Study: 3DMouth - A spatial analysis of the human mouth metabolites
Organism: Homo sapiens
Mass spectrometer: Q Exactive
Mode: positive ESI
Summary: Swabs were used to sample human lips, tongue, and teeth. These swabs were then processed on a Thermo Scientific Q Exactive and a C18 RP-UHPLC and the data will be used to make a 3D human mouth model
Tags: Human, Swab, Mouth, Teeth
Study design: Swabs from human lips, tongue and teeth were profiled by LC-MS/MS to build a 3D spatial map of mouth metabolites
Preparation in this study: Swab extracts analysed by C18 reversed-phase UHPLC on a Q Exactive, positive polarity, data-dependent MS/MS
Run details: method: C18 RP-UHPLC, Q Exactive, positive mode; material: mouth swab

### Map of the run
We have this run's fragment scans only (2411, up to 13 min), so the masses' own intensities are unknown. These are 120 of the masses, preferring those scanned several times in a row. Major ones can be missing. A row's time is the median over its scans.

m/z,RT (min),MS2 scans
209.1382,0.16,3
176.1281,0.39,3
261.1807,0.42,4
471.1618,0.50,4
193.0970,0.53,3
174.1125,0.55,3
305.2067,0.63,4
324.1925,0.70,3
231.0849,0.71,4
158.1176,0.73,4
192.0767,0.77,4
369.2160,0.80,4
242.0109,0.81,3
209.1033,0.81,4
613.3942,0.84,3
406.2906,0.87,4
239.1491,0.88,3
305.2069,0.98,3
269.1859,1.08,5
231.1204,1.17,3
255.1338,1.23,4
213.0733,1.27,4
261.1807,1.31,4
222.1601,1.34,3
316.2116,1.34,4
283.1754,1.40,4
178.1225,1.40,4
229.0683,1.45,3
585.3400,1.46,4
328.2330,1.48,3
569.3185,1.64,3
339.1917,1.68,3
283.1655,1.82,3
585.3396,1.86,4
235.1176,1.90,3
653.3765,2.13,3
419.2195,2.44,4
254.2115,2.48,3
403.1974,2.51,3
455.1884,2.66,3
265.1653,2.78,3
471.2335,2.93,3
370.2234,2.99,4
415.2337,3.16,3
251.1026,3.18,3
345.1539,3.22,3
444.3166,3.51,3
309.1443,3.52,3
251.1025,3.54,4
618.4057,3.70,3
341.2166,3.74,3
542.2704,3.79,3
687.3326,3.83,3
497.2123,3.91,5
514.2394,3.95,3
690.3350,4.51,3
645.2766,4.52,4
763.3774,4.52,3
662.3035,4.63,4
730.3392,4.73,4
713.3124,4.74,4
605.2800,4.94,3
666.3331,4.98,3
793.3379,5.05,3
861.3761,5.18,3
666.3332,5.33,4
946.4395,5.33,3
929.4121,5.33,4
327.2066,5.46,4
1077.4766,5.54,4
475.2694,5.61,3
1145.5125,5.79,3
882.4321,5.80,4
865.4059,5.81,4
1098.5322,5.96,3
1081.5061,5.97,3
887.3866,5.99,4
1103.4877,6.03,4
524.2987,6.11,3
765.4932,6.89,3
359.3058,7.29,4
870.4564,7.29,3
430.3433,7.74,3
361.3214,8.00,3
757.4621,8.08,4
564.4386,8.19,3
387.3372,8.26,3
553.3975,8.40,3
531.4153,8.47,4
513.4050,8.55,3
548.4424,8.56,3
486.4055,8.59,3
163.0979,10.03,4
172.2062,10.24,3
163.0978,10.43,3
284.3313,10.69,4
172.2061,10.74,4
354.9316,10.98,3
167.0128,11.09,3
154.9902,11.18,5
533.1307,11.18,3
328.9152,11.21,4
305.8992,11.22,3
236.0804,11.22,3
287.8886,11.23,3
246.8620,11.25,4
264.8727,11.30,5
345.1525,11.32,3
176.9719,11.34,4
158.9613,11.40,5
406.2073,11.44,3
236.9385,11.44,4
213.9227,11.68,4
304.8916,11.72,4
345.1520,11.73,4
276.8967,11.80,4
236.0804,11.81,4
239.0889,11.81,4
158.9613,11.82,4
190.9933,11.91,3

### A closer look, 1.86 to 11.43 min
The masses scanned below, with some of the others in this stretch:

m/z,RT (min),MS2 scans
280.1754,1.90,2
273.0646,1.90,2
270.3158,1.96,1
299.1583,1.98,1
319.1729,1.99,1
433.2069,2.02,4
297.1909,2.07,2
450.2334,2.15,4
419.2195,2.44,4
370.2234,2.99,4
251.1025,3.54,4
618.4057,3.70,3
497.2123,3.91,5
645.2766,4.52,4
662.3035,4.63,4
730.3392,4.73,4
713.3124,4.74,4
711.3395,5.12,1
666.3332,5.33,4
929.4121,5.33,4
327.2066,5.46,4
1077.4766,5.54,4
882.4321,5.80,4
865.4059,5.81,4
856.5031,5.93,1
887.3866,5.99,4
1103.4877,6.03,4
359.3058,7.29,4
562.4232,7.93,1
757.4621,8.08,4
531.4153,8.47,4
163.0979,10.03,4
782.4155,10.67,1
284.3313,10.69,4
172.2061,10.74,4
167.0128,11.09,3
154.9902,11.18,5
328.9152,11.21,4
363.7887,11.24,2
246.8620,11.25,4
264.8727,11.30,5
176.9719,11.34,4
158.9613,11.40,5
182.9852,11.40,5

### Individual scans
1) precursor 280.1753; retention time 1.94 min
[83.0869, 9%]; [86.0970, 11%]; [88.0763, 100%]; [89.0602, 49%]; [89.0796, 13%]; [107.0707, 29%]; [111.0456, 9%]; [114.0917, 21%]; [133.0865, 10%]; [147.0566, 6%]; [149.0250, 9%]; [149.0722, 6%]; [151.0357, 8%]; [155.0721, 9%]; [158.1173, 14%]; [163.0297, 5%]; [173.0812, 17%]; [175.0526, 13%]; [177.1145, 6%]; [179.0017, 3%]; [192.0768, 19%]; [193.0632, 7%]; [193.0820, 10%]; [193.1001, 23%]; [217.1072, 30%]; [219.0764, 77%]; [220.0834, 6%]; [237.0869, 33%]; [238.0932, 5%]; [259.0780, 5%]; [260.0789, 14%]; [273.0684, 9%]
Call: Best ion formula, uncertain: C12H26NO6+. This scan alone may not settle the call.
Annotated peaks:
- 217.1072 C10H17O5+
- 177.1145 C8H17O4+
- 158.1173 C8H16NO2+
- 133.0865 C6H13O3+
- 111.0456 C6H7O2+
- 107.0707 C4H11O3+
- 89.0602 C4H9O2+
- 83.0869 C6H11+

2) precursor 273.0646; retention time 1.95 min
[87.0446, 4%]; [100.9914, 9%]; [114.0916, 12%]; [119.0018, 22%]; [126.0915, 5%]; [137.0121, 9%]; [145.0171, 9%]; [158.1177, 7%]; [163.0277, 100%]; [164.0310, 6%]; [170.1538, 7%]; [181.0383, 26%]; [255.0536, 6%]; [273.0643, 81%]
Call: Candidate ion formulas, none certain: C9H13N4O4S+ 0.15. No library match.

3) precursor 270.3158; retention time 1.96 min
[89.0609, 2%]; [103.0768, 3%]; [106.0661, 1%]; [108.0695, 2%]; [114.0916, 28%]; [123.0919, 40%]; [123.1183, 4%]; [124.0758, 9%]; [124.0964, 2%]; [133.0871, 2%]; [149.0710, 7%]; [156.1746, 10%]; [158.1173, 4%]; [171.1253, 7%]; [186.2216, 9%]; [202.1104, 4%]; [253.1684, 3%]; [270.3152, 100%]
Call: Best ion formula, uncertain: C18H40N+.

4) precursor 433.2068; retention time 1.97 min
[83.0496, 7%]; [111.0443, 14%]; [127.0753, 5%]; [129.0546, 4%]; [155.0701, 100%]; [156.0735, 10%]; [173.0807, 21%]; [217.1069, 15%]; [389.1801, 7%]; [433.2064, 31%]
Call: [M+H]+ of C20H32O10; best candidate, uncertain: 1,4,7,14,17,20-hexaoxacyclohexacosane-8,13,21,26-tetrone, O=C1CCCCC(=O)OCCOCCOC(=O)CCCCC(=O)OCCOCCO1. Class: Carboxylic acids and derivatives.
Annotated peaks:
- 433.2064 C20H33O10+ precursor
- 389.1801 C18H29O9+ loss of C2H4O
- 217.1069 C10H17O5+
- 129.0546 C6H9O3+
- 127.0753 C7H11O2+
- 111.0443 C6H7O2+
- 83.0496 C5H7O+
Possible structures for C20H32O10 [M+H]+ (probability):
- 1,4,7,14,17,20-hexaoxacyclohexacosane-8,13,21,26-tetrone, O=C1CCCCC(=O)OCCOCCOC(=O)CCCCC(=O)OCCOCCO1: 67%
- none of these: 33%

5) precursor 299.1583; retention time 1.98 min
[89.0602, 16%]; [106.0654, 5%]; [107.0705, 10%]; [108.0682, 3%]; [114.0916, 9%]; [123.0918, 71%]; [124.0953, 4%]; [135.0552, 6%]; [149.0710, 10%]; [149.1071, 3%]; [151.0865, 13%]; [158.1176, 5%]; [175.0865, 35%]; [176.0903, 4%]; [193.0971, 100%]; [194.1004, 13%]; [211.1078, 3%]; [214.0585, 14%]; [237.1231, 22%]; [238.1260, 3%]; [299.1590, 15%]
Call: Best ion formula, uncertain: C14H23N2O5+.
Annotated peaks:
- 299.1590 C14H23N2O5+ precursor
- 237.1231 C12H17N2O3+ loss of C2H6O2
- 193.0971 C10H13N2O2+
- 158.1176 C8H16NO2+
- 151.0865 C8H11N2O+
- 149.0710 C8H9N2O+
- 135.0552 C7H7N2O+
- 123.0918 C7H11N2+
- 114.0916 C6H12NO+
- 107.0705 C4H11O3+
- 106.0654 C7H8N+
- 89.0602 C4H9O2+

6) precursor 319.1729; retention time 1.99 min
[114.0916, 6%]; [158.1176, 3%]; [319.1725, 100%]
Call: Ion formula C13H28NaO7+; adduct and structure open. This ion alone may not settle the call.

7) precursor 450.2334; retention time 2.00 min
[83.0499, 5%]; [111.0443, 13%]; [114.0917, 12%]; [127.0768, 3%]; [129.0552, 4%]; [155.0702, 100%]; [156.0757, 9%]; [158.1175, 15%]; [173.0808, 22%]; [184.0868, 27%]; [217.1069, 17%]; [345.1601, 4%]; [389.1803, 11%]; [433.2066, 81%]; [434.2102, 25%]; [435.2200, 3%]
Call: [M+NH4]+ of C20H32O10; best candidate, uncertain: 1,4,7,14,17,20-hexaoxacyclohexacosane-8,13,21,26-tetrone, O=C1CCCCC(=O)OCCOCCOC(=O)CCCCC(=O)OCCOCCO1. Class: Carboxylic acids and derivatives.
Annotated peaks:
- 433.2066 C20H33O10+ loss of NH3
- 389.1803 C18H29O9+ loss of C2H7NO
- 217.1069 C10H17O5+
- 158.1175 C8H16NO2+
- 129.0552 C6H9O3+
- 111.0443 C6H7O2+
- 83.0499 C5H7O+
Possible structures for C20H32O10 [M+NH4]+ (probability):
- 1,4,7,14,17,20-hexaoxacyclohexacosane-8,13,21,26-tetrone, O=C1CCCCC(=O)OCCOCCOC(=O)CCCCC(=O)OCCOCCO1: 57%
- none of these: 43%

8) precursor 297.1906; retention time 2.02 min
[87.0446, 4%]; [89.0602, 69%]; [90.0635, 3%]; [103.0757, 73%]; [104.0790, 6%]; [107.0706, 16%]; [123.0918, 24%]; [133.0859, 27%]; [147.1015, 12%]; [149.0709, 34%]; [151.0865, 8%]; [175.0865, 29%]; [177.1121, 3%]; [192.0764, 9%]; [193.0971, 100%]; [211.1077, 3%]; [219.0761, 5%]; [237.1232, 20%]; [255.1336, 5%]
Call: Ion formula C13H29O7+; adduct and structure open. Much of the strong signal is not assigned to this ion.

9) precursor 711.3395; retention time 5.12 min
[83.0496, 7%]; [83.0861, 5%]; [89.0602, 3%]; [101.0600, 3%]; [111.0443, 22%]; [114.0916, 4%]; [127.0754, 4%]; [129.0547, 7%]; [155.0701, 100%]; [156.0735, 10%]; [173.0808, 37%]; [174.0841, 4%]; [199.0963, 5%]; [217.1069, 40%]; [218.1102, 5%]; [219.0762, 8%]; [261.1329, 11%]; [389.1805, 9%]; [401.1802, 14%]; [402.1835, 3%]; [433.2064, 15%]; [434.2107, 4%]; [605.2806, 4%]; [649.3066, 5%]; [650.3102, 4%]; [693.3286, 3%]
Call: Best ion formula, uncertain: C32H55O17+.
Annotated peaks:
- 649.3066 C30H49O15+ loss of C2H6O2
- 433.2064 C20H33O10+
- 401.1802 C19H29O9+
- 261.1329 C12H21O6+
- 217.1069 C10H17O5+
- 199.0963 C10H15O4+
- 129.0547 C6H9O3+
- 127.0754 C7H11O2+
- 111.0443 C6H7O2+
- 83.0861 C6H11+
- 83.0496 C5H7O+

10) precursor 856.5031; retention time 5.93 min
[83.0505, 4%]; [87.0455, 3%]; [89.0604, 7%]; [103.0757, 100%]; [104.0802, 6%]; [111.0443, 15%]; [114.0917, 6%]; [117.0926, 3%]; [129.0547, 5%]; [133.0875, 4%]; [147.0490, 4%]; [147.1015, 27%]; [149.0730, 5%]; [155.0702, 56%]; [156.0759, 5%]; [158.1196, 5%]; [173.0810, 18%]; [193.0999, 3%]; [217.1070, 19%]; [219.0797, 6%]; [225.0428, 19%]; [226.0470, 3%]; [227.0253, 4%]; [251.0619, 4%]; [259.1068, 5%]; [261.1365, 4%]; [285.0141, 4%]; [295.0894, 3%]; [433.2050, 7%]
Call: By mass alone: 158.1196 C8H16NO2+, 89.0604 C4H9O2+. Formula: undetermined. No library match.

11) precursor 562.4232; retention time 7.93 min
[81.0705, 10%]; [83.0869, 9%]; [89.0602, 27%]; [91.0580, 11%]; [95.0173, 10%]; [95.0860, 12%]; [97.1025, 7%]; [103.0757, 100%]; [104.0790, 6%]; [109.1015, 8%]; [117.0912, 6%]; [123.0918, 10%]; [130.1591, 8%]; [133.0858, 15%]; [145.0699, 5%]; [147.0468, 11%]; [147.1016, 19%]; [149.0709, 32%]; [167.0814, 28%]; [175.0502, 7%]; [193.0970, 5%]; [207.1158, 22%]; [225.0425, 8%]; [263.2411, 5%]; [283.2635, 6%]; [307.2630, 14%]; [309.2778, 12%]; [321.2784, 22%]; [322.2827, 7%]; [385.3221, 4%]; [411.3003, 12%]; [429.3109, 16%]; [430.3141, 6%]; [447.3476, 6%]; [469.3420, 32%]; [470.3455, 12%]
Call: Best ion formula, uncertain: C32H56N3O5+. This ion alone may not settle the call.
Annotated peaks:
- 469.3420 C29H45N2O3+
- 447.3476 C28H47O4+
- 429.3109 C26H41N2O3+
- 385.3221 C25H41N2O+
- 309.2778 C20H37O2+
- 283.2635 C18H35O2+
- 193.0970 C10H13N2O2+
- 175.0502 C9H7N2O2+
- 167.0814 C8H11N2O2+
- 149.0709 C8H9N2O+
- 147.1016 C7H15O3+
- 130.1591 C8H20N+
- 123.0918 C7H11N2+
- 117.0912 C6H13O2+
- 109.1015 C8H13+
- 103.0757 C5H11O2+
- 97.1025 C7H13+
- 95.0860 C7H11+
- 83.0869 C6H11+
- 81.0705 C6H9+

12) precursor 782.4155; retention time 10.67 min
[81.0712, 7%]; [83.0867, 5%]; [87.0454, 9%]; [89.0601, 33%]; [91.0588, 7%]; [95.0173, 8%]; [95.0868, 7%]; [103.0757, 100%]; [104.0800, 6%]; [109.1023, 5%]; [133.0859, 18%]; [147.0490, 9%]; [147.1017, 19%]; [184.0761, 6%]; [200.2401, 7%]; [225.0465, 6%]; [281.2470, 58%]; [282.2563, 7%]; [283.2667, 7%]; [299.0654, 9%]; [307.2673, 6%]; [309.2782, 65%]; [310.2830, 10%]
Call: By mass alone: 95.0868 C7H11+, 89.0601 C4H9O2+, 87.0454 C4H7O2+, 83.0867 C6H11+, 81.0712 C6H9+. Formula: undetermined. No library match.

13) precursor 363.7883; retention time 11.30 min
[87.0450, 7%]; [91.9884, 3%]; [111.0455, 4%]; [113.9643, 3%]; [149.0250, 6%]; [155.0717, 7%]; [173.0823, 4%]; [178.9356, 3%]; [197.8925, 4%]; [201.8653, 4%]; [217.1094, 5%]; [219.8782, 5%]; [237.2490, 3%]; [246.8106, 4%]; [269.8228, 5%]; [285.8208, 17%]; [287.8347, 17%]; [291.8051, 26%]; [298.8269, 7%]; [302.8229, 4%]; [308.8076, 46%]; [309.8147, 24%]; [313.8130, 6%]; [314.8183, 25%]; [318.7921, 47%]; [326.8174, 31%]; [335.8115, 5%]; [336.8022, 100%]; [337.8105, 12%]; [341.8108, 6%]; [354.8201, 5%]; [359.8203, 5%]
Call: Reads as inorganic or metal-containing ion.

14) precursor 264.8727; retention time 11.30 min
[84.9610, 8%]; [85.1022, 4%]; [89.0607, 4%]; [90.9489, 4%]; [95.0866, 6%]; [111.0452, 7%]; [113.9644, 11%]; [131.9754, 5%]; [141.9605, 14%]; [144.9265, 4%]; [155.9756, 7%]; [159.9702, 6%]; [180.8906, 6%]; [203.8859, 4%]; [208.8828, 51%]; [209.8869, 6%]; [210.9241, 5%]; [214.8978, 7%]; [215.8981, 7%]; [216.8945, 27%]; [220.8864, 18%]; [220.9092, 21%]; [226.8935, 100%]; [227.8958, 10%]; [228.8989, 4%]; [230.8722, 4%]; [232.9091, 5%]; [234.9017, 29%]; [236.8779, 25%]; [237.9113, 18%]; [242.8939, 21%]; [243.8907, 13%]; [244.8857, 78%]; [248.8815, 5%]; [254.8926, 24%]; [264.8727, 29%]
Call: Reads as inorganic or metal-containing ion.

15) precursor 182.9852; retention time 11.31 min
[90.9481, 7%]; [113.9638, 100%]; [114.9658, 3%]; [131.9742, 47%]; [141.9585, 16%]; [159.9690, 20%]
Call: Reads as inorganic or metal-containing ion.

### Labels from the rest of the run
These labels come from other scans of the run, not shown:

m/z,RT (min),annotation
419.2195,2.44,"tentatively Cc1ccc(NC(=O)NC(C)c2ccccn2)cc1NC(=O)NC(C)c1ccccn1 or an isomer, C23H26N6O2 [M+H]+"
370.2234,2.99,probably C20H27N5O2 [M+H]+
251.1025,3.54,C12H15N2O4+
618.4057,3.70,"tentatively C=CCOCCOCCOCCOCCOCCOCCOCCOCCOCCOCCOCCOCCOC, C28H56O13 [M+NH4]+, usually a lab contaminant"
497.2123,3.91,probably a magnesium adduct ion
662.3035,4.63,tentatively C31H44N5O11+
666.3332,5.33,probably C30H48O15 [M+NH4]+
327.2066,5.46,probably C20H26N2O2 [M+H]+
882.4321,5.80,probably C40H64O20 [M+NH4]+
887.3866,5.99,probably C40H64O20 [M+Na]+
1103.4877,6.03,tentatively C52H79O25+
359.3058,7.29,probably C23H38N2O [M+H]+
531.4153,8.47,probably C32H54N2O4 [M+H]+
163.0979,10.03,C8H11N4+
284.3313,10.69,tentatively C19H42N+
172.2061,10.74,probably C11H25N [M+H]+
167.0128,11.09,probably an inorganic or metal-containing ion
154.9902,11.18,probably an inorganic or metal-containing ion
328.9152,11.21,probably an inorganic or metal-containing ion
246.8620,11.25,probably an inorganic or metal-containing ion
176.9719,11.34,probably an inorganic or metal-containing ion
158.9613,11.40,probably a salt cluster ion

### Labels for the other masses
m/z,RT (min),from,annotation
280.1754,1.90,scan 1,tentatively C12H26NO6+
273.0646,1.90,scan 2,not assigned
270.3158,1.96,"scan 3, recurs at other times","tentatively C18H40N+ (perhaps background, or a peak's tail)"
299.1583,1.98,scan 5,tentatively C14H23N2O5+
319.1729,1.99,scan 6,probably C13H28NaO7+
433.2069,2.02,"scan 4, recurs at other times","tentatively 1,4,7,14,17,20-hexaoxacyclohexacosane-8,13,21,26-tetrone, C20H32O10 [M+H]+, usually a lab contaminant (perhaps background, or a peak's tail)"
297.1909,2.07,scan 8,"probably C13H29O7+ (the spectrum may be mixed), in a PEG-type series, so probably a contaminant"
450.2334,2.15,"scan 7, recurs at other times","tentatively 1,4,7,14,17,20-hexaoxacyclohexacosane-8,13,21,26-tetrone, C20H32O10 [M+NH4]+, usually a lab contaminant (perhaps background, or a peak's tail)"
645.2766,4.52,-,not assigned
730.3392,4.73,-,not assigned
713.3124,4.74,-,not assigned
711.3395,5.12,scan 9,tentatively C32H55O17+
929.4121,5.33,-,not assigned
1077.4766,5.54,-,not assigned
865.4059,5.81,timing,probably [M+H]+ of the molecule that gives 882.4321 (C40H64O20)
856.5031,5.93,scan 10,not assigned
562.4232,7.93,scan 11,tentatively C32H56N3O5+
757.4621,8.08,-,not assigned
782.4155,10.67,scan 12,not assigned
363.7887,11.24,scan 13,probably an inorganic or metal-containing ion
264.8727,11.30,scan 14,probably an inorganic or metal-containing ion
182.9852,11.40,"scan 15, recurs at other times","probably an inorganic or metal-containing ion (perhaps background, or a peak's tail)"

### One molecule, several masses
- At 5.80 min, 2 masses probably come from one molecule, C40H64O20: 882.4321 [M+NH4]+ and 865.4059 [M+H]+.